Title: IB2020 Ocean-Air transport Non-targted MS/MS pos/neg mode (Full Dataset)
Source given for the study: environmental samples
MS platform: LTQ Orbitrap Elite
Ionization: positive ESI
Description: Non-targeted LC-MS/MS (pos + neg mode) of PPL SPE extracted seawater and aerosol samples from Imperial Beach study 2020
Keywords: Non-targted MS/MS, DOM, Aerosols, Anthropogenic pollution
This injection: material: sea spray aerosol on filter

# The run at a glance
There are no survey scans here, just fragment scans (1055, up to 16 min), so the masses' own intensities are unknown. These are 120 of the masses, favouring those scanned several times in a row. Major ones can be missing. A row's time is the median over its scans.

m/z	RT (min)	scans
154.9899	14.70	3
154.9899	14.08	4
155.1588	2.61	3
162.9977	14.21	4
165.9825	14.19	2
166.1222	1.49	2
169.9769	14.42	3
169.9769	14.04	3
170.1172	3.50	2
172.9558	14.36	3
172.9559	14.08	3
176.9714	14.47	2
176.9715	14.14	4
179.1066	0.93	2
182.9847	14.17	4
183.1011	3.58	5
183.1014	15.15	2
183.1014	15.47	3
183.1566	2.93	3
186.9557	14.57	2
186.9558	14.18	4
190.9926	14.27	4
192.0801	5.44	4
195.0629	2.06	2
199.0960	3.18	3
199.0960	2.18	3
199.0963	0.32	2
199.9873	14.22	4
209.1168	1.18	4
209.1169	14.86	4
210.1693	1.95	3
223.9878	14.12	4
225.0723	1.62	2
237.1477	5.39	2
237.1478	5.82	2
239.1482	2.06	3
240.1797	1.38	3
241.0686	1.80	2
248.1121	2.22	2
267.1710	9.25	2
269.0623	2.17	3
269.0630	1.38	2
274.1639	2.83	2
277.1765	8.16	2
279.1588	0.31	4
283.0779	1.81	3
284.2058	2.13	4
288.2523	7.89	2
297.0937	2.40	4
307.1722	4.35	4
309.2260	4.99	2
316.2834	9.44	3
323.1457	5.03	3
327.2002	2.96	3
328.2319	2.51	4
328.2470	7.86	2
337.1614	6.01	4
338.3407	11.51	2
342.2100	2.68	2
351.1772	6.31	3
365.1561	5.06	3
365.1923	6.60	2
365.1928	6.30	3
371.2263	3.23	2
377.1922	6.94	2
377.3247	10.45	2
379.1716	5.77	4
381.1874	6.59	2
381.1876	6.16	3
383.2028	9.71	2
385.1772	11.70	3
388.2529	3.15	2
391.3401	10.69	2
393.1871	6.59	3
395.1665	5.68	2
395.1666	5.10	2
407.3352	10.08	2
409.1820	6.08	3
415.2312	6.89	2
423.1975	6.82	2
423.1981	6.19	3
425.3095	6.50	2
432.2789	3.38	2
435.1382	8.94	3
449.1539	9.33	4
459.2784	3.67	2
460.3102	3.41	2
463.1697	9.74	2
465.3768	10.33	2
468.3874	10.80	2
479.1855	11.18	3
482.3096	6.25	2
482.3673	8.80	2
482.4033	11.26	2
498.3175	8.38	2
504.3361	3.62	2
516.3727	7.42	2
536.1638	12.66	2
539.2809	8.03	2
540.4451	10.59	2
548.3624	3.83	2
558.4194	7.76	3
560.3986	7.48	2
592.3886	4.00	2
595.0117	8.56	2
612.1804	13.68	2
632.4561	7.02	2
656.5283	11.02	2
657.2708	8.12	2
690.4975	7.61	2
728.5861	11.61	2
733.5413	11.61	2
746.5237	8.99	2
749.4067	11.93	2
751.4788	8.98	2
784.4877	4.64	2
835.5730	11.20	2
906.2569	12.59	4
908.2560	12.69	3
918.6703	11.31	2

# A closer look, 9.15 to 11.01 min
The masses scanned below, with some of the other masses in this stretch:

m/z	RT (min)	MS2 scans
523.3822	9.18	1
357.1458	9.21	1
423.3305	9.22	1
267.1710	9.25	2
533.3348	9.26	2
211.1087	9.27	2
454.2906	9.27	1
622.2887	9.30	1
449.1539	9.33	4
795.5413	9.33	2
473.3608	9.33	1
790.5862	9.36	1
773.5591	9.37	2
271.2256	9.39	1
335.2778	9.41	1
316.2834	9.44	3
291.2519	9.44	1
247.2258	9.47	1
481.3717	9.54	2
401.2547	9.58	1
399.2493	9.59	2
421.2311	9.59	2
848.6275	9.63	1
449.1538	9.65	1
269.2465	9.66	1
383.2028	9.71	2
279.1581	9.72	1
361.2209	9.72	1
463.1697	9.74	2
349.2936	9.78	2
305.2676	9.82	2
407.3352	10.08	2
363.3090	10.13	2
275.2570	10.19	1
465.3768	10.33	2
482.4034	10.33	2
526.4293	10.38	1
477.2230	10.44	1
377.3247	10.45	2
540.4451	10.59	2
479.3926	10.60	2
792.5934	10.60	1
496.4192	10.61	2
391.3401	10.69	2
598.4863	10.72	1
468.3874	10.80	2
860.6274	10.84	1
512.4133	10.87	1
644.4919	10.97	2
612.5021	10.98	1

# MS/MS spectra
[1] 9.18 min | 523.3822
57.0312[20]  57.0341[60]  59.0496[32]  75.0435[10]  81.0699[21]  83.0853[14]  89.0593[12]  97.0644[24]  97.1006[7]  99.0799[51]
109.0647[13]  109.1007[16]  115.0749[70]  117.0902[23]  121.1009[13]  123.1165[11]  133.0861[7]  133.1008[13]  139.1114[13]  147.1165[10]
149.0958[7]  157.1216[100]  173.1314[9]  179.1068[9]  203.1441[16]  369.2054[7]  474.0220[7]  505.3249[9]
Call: C27H55O9+; most likely C27H54O9 as [M+H]+. No structure assigned. A better scan would help confirm this.
Assigned peaks:
  179.1068 C11H15O2+
  173.1314 C13H17+
  157.1216 C9H17O2+
  149.0958 C10H13O+
  147.1165 C11H15+
  139.1114 C9H15O+
  133.1008 C10H13+
  133.0861 C6H13O3+
  123.1165 C9H15+
  121.1009 C9H13+
  117.0902 C6H13O2+
  115.0749 C6H11O2+
  109.1007 C8H13+
  109.0647 C7H9O+
  99.0799 C6H11O+
  97.1006 C7H13+
  97.0644 C6H9O+
  89.0593 C4H9O2+
  83.0853 C6H11+
  81.0699 C6H9+
  75.0435 C3H7O2+
  59.0496 C3H7O+
  57.0341 C3H5O+
Ranked candidates:
  13% PPG (9), CC(O)COC(C)COC(C)COC(C)COC(C)COC(C)COC(C)COC(C)COC(C)CO as [M+H-H2O]+
  11% C=CCOCC(C)OCC(C)OCC(C)OCC(C)OCC(C)OCC(C)OCC(C)OCC(C)O as [M+H]+ (in silico)
  3% C=CCOC(C)COC(C)COC(C)COC(C)COC(C)COC(C)COC(C)COC(C)CO as [M+H]+ (in silico)
  73% other

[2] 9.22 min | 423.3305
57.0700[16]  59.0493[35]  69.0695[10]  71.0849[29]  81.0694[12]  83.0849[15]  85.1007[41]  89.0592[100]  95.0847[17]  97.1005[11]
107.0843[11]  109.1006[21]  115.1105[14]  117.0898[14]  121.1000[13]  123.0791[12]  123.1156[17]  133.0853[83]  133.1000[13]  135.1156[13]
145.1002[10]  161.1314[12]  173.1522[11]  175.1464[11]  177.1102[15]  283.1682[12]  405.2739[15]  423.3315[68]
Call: C22H47O7+; most likely C22H46O7 as [M+H]+. No structure assigned. Class: Organooxygen compounds.
Assigned peaks:
  423.3315 precursor
  175.1464 C13H19+
  173.1522 C10H21O2+
  161.1314 C12H17+
  145.1002 C11H13+
  135.1156 C10H15+
  133.1000 C10H13+
  133.0853 C6H13O3+
  123.1156 C9H15+
  123.0791 C8H11O+
  121.1000 C9H13+
  117.0898 C6H13O2+
  115.1105 C7H15O+
  109.1006 C8H13+
  107.0843 C8H11+
  97.1005 C7H13+
  95.0847 C7H11+
  89.0592 C4H9O2+
  85.1007 C6H13+
  83.0849 C6H11+
  81.0694 C6H9+
  71.0849 C5H11+
  69.0695 C5H9+
  59.0493 C3H7O+
  57.0700 C4H9+
Ranked candidates for C22H46O7 [M+H]+:
  29% CCCCCCCCCCOCCOCCOCCOCCOCCOCCO
  6% CCCCCCOCCOCCOCCOCCOCCOCCOCCCC
  65% other

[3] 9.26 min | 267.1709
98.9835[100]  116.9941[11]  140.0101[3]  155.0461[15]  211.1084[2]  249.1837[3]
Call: [M+H]+ of C12H27O4P, probably Tributyl phosphate, CCCCOP(=O)(OCCCC)OCCCC. Class: Organic phosphoric acids and derivatives.
Assigned peaks:
  155.0461 C4H12O4P+
  98.9835 H4O4P+
Ranked candidates for C12H27O4P [M+H]+:
  83% Tributyl phosphate, CCCCOP(=O)(OCCCC)OCCCC
  17% other

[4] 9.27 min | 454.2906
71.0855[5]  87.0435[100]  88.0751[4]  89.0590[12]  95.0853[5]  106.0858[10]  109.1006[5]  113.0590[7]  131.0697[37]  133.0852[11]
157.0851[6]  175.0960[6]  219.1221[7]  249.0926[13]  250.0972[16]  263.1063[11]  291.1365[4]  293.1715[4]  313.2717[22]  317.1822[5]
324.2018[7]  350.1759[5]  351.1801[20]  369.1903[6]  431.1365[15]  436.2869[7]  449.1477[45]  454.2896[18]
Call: Composition C21H45NO7P+; not identified further. Class: Glycerophospholipids. A better scan would help confirm this.
Assigned peaks:
  454.2896 precursor
  313.2717 C19H37O3+
  175.0960 C8H15O4+
  157.0851 C8H13O3+
  133.0852 C6H13O3+
  131.0697 C6H11O3+
  113.0590 C6H9O2+
  109.1006 C8H13+
  106.0858 C4H12NO2+
  95.0853 C7H11+
  89.0590 C4H9O2+
  88.0751 C4H10NO+
  87.0435 C4H7O2+
  71.0855 C5H11+

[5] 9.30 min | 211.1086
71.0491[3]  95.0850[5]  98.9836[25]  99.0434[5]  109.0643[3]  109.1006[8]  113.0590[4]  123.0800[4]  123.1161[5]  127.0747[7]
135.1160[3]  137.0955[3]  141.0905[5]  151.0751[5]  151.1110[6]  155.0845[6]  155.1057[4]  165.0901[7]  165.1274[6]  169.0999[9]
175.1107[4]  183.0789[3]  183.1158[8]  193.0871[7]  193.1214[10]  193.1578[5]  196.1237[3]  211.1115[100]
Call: Ion formula probably C8H20O4P+. This spectrum alone may not be enough to confirm it.

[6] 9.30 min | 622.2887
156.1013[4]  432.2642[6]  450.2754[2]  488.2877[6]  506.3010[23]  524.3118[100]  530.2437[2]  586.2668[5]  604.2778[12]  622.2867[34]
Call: Precursor loses H2O to 604.2778, H3PO4 to 524.3118.

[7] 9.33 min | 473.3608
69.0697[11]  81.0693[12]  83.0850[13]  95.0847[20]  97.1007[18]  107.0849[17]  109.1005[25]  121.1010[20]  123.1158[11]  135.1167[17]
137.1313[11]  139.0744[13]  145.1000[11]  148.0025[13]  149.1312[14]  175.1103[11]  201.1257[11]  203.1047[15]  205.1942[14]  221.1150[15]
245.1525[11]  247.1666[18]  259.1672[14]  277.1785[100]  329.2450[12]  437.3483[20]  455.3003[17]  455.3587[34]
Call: Low-mass fragments fit 135.1167 C10H15+, 121.1010 C9H13+, 109.1005 C8H13+, 107.0849 C8H11+, 97.1007 C7H13+, 95.0847 C7H11+, 83.0850 C6H11+, 81.0693 C6H9+, 69.0697 C5H9+.

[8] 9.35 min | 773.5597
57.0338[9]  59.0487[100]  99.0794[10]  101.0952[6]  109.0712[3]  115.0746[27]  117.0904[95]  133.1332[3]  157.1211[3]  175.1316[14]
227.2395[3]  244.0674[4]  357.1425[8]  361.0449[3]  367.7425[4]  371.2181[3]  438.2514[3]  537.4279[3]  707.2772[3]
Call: [M+H]+ of C39H80O14, probably CC(O)COC(C)COC(C)COC(C)COC(C)COC(C)COC(C)COC(C)COC(C)COC(C)COC(C)COC(C)COC(C)CO. Class: Organooxygen compounds.
Assigned peaks:
  175.1316 C9H19O3+
  117.0904 C6H13O2+
  115.0746 C6H11O2+
  101.0952 C6H13O+
  99.0794 C6H11O+
  59.0487 C3H7O+
  57.0338 C3H5O+
Ranked candidates for C39H80O14 [M+H]+:
  74% CC(O)COC(C)COC(C)COC(C)COC(C)COC(C)COC(C)COC(C)COC(C)COC(C)COC(C)COC(C)COC(C)CO
  26% other

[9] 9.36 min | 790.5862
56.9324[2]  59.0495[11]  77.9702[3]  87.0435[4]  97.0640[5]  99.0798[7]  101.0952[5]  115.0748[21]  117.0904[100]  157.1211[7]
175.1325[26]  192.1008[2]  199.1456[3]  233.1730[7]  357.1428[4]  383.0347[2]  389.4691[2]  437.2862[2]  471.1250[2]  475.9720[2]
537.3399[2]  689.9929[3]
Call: Elutes with scan 8, and together they fit one molecule, C39H80O14, as [M+H]+ there and [M+NH4]+ here. [M+NH4]+ of C39H80O14, probably CC(O)COC(C)COC(C)COC(C)COC(C)COC(C)COC(C)COC(C)COC(C)COC(C)COC(C)COC(C)COC(C)CO. Class: Organooxygen compounds.
Assigned peaks:
  233.1730 C12H25O4+
  175.1325 C9H19O3+
  157.1211 C9H17O2+
  117.0904 C6H13O2+
  115.0748 C6H11O2+
  101.0952 C6H13O+
  99.0798 C6H11O+
  97.0640 C6H9O+
  87.0435 C4H7O2+
  59.0495 C3H7O+
Ranked candidates for C39H80O14 [M+NH4]+:
  74% CC(O)COC(C)COC(C)COC(C)COC(C)COC(C)COC(C)COC(C)COC(C)COC(C)COC(C)COC(C)COC(C)CO
  26% other

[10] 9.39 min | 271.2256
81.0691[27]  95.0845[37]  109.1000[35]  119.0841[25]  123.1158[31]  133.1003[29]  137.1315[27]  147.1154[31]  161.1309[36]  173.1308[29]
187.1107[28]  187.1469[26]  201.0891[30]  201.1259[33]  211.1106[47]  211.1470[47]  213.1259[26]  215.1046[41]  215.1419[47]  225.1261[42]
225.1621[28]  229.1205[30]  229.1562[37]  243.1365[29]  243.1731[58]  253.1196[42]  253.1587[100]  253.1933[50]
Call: Ion formula probably C16H31O3+. A better scan would help confirm this.

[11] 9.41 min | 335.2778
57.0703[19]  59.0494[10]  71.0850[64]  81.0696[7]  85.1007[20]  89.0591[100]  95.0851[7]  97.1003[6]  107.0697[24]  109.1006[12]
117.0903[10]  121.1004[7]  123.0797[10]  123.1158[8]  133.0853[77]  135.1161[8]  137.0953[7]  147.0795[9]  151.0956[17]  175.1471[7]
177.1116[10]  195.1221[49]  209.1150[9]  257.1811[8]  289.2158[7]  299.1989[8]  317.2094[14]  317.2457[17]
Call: Tentatively 2-[2-[2-(2-decoxyethoxy)ethoxy]ethoxy]ethanol, CCCCCCCCCCOCCOCCOCCOCCO or a related isomer (C18H38O5, [M+H]+). Class: Organooxygen compounds.
Assigned peaks:
  195.1221 C8H19O5+
  175.1471 C13H19+
  151.0956 C6H15O4+
  137.0953 C9H13O+
  135.1161 C10H15+
  123.1158 C9H15+
  123.0797 C8H11O+
  121.1004 C9H13+
  117.0903 C6H13O2+
  109.1006 C8H13+
  107.0697 C4H11O3+
  97.1003 C7H13+
  95.0851 C7H11+
  85.1007 C6H13+
  81.0696 C6H9+
  71.0850 C5H11+
  59.0494 C3H7O+
  57.0703 C4H9+

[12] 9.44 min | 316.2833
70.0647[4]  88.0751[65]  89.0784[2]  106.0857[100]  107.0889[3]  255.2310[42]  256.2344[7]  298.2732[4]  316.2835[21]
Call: [M+H]+ of C18H37NO3; probably N,N-bis(2-hydroxyethyl)tetradecanamide, CCCCCCCCCCCCCC(=O)N(CCO)CCO or a near isomer. Class: Fatty Acyls.
Assigned peaks:
  316.2835 precursor
  255.2310 C16H31O2+ (loss of C2H7NO)
  106.0857 C4H12NO2+
  88.0751 C4H10NO+

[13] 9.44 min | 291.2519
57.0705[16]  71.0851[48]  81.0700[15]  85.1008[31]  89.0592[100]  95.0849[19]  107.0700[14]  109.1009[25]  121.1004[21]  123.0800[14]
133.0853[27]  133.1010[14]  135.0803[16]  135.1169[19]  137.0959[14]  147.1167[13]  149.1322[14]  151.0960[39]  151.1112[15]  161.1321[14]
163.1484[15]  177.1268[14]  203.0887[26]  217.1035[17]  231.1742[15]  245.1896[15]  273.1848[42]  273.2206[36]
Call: C16H35O4+; most likely C16H34O4 as [M+H]+. No structure assigned.
Assigned peaks:
  151.1112 C10H15O+
  151.0960 C6H15O4+
  149.1322 C11H17+
  147.1167 C11H15+
  137.0959 C9H13O+
  135.1169 C10H15+
  133.1010 C10H13+
  123.0800 C8H11O+
  121.1004 C9H13+
  109.1009 C8H13+
  107.0700 C4H11O3+
  95.0849 C7H11+
  85.1008 C6H13+
  81.0700 C6H9+
  71.0851 C5H11+
  57.0705 C4H9+

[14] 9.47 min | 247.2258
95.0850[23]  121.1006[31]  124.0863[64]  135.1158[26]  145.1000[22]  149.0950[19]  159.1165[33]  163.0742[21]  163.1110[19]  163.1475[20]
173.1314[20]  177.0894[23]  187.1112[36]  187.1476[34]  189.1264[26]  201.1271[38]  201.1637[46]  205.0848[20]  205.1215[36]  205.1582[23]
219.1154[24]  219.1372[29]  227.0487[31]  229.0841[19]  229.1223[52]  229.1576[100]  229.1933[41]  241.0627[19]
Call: Ion formula probably C14H31O3+. This spectrum alone may not be enough to confirm it.

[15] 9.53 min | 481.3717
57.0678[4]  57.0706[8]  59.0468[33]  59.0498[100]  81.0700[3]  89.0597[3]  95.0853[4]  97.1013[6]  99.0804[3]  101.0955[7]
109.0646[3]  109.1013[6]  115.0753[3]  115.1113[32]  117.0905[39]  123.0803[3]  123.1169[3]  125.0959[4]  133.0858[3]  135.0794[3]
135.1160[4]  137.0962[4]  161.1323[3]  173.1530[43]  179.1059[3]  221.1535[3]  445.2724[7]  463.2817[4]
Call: C25H53O8+; most likely C25H52O8 as [M+H]+. No structure assigned. Class: Organooxygen compounds.
Assigned peaks:
  173.1530 C10H21O2+
  125.0959 C8H13O+
  117.0905 C6H13O2+
  115.1113 C7H15O+
  109.1013 C8H13+
  101.0955 C6H13O+
  97.1013 C7H13+
  59.0498 C3H7O+
  57.0706 C4H9+

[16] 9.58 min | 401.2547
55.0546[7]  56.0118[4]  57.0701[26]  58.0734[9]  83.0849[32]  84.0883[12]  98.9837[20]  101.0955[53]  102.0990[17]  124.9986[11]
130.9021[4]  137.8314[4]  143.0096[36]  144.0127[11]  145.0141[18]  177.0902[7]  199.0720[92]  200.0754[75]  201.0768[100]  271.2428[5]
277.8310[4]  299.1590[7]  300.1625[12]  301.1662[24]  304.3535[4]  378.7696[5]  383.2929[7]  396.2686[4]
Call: Low-mass fragments fit 101.0955 C6H13O+, 83.0849 C6H11+.

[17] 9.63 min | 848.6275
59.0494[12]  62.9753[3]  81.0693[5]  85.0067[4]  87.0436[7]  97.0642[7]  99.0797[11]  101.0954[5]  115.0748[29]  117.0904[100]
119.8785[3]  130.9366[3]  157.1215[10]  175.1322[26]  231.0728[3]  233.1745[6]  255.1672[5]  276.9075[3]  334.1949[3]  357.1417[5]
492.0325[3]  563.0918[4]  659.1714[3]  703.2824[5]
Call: [M+NH4]+ of C42H86O15, probably CC(O)COC(C)COC(C)COC(C)COC(C)COC(C)COC(C)COC(C)COC(C)COC(C)COC(C)COC(C)COC(C)COC(C)CO.
Assigned peaks:
  233.1745 C12H25O4+
  175.1322 C9H19O3+
  157.1215 C9H17O2+
  117.0904 C6H13O2+
  115.0748 C6H11O2+
  101.0954 C6H13O+
  99.0797 C6H11O+
  97.0642 C6H9O+
  87.0436 C4H7O2+
  81.0693 C6H9+
  59.0494 C3H7O+
Ranked candidates for C42H86O15 [M+NH4]+:
  76% CC(O)COC(C)COC(C)COC(C)COC(C)COC(C)COC(C)COC(C)COC(C)COC(C)COC(C)COC(C)COC(C)COC(C)CO
  24% other

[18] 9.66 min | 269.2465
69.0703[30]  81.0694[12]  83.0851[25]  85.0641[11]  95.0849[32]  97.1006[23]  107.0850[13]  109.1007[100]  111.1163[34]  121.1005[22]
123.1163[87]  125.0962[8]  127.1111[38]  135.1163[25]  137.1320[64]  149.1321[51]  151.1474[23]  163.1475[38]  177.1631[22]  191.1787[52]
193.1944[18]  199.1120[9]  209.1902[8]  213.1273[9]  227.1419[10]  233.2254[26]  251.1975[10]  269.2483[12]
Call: C17H33O2+; most likely C17H32O2 as [M+H]+. No structure assigned.
Assigned peaks:
  269.2483 precursor
  233.2254 C17H29+ (loss of 2 H2O)
  193.1944 C14H25+ (loss of C3H8O2)
  191.1787 C14H23+
  151.1474 C11H19+
  137.1320 C10H17+
  135.1163 C10H15+
  127.1111 C8H15O+
  125.0962 C8H13O+
  123.1163 C9H15+
  121.1005 C9H13+
  111.1163 C8H15+
  109.1007 C8H13+
  107.0850 C8H11+
  97.1006 C7H13+
  95.0849 C7H11+
  85.0641 C5H9O+
  83.0851 C6H11+
  81.0694 C6H9+
  69.0703 C5H9+
Ranked candidates for C17H32O2 [M+H]+:
  12% CC(O)CC1C(C)(O)CCC2C(C)(C)CCCC21C
  3% CC1CC(C)(C)C2CCC(C)(O)C(CCO)C2(C)C1
  85% other

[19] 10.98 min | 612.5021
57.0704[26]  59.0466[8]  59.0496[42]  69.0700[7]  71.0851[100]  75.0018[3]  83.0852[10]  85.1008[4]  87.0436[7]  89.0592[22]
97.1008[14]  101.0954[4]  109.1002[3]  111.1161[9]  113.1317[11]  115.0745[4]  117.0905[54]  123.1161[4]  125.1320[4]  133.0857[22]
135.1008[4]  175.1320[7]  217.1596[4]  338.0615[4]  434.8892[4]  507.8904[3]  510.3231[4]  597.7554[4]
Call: C32H70NO9+; most likely C32H66O9 as [M+NH4]+. No structure assigned.
Assigned peaks:
  175.1320 C9H19O3+
  135.1008 C6H15O3+
  125.1320 C9H17+
  117.0905 C6H13O2+
  113.1317 C8H17+
  111.1161 C8H15+
  97.1008 C7H13+
  87.0436 C4H7O2+
  83.0852 C6H11+
  71.0851 C5H11+
  69.0700 C5H9+
  59.0496 C3H7O+
  57.0704 C4H9+
Ranked candidates for C32H66O9 [M+NH4]+:
  11% CCCCCCCCOCC(C)OCC(C)OCC(C)OCC(C)OCC(C)OCC(C)OCC(C)OCC(C)O (in silico)
  3% CCCCCCCCCCCCOCC(C)OCC(C)OCC(C)OCC(C)OCCOCCOCCOCCO
  86% other

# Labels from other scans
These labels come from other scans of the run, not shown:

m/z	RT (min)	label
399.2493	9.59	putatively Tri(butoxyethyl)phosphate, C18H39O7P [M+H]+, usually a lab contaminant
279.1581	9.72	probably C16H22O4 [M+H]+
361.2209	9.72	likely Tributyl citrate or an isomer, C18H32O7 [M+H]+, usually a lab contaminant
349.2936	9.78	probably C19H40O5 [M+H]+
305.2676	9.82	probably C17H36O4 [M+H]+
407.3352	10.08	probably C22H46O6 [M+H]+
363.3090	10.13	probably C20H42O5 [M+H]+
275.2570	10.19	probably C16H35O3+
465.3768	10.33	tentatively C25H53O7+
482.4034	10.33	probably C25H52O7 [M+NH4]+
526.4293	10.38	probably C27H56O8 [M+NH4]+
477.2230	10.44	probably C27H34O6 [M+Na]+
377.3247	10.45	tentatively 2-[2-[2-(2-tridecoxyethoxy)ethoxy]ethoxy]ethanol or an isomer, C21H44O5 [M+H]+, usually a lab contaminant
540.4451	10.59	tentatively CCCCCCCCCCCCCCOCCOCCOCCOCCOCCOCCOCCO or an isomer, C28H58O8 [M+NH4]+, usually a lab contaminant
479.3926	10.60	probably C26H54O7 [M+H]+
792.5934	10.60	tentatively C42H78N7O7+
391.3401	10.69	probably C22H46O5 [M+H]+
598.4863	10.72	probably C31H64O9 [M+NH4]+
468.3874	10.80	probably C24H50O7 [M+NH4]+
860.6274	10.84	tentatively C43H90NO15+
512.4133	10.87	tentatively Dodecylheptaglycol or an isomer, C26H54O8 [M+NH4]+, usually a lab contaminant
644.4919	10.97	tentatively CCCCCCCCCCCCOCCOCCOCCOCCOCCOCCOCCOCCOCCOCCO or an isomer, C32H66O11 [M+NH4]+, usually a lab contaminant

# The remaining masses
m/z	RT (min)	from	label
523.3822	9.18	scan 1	probably C27H54O9 [M+H]+
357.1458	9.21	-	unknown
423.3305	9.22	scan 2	probably C22H46O7 [M+H]+
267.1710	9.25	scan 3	likely Tributyl phosphate, C12H27O4P [M+H]+, usually a lab contaminant
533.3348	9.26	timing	probably [2M+H]+ of the molecule that gives 267.1710 (likely Tributyl phosphate), usually a lab contaminant
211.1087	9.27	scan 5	tentatively C8H20O4P+
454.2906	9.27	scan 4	probably C21H45NO7P+
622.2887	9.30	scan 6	unknown
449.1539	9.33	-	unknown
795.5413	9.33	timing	probably [M+Na]+ of the molecule that gives 773.5591 (C39H80O14), usually a lab contaminant
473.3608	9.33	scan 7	unknown
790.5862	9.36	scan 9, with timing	probably [M+NH4]+ of the molecule that gives 773.5591 (C39H80O14), usually a lab contaminant
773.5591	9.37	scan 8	likely CC(O)COC(C)COC(C)COC(C)COC(C)COC(C)COC(C)COC(C)COC(C)COC(C)COC(C)COC(C)COC(C)CO, C39H80O14 [M+H]+, usually a lab contaminant
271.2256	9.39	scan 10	tentatively C16H31O3+
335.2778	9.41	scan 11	tentatively 2-[2-[2-(2-decoxyethoxy)ethoxy]ethoxy]ethanol or an isomer, C18H38O5 [M+H]+, usually a lab contaminant
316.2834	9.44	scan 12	likely N,N-bis(2-hydroxyethyl)tetradecanamide or an isomer, C18H37NO3 [M+H]+, usually a lab contaminant
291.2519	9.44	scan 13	probably C16H34O4 [M+H]+
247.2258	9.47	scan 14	tentatively C14H31O3+
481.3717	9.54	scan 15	probably C25H52O8 [M+H]+
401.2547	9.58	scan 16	unknown
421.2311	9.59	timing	probably [M+Na]+ of the molecule that gives 399.2493 (putatively Tri(butoxyethyl)phosphate), usually a lab contaminant
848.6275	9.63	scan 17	likely CC(O)COC(C)COC(C)COC(C)COC(C)COC(C)COC(C)COC(C)COC(C)COC(C)COC(C)COC(C)COC(C)COC(C)CO, C42H86O15 [M+NH4]+, usually a lab contaminant
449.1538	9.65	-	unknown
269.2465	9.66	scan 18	probably C17H32O2 [M+H]+
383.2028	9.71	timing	probably [M+Na]+ of the molecule that gives 361.2209 (likely Tributyl citrate or an isomer), usually a lab contaminant
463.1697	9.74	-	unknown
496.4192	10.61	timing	probably [M+NH4]+ of the molecule that gives 479.3926 (C26H54O7)
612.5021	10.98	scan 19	probably C32H66O9 [M+NH4]+

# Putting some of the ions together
- At 9.25 min, 2 masses probably come from one molecule, likely Tributyl phosphate (C12H27O4P), usually a lab contaminant: 267.1710 [M+H]+ and 533.3348 [2M+H]+.
- At 9.37 min, 3 masses probably come from one molecule, likely CC(O)COC(C)COC(C)COC(C)COC(C)COC(C)COC(C)COC(C)COC(C)COC(C)COC(C)COC(C)COC(C)CO (C39H80O14), usually a lab contaminant: 773.5591 [M+H]+, 795.5413 [M+Na]+ and 790.5862 [M+NH4]+.
- At 9.59 min, 2 masses probably come from one molecule, putatively Tri(butoxyethyl)phosphate (C18H39O7P), usually a lab contaminant: 399.2493 [M+H]+ and 421.2311 [M+Na]+.
- At 9.72 min, 2 masses probably come from one molecule, likely Tributyl citrate or an isomer (C18H32O7), usually a lab contaminant: 361.2209 [M+H]+ and 383.2028 [M+Na]+.
- At 10.60 min, 2 masses probably come from one molecule, C26H54O7: 479.3926 [M+H]+ and 496.4192 [M+NH4]+.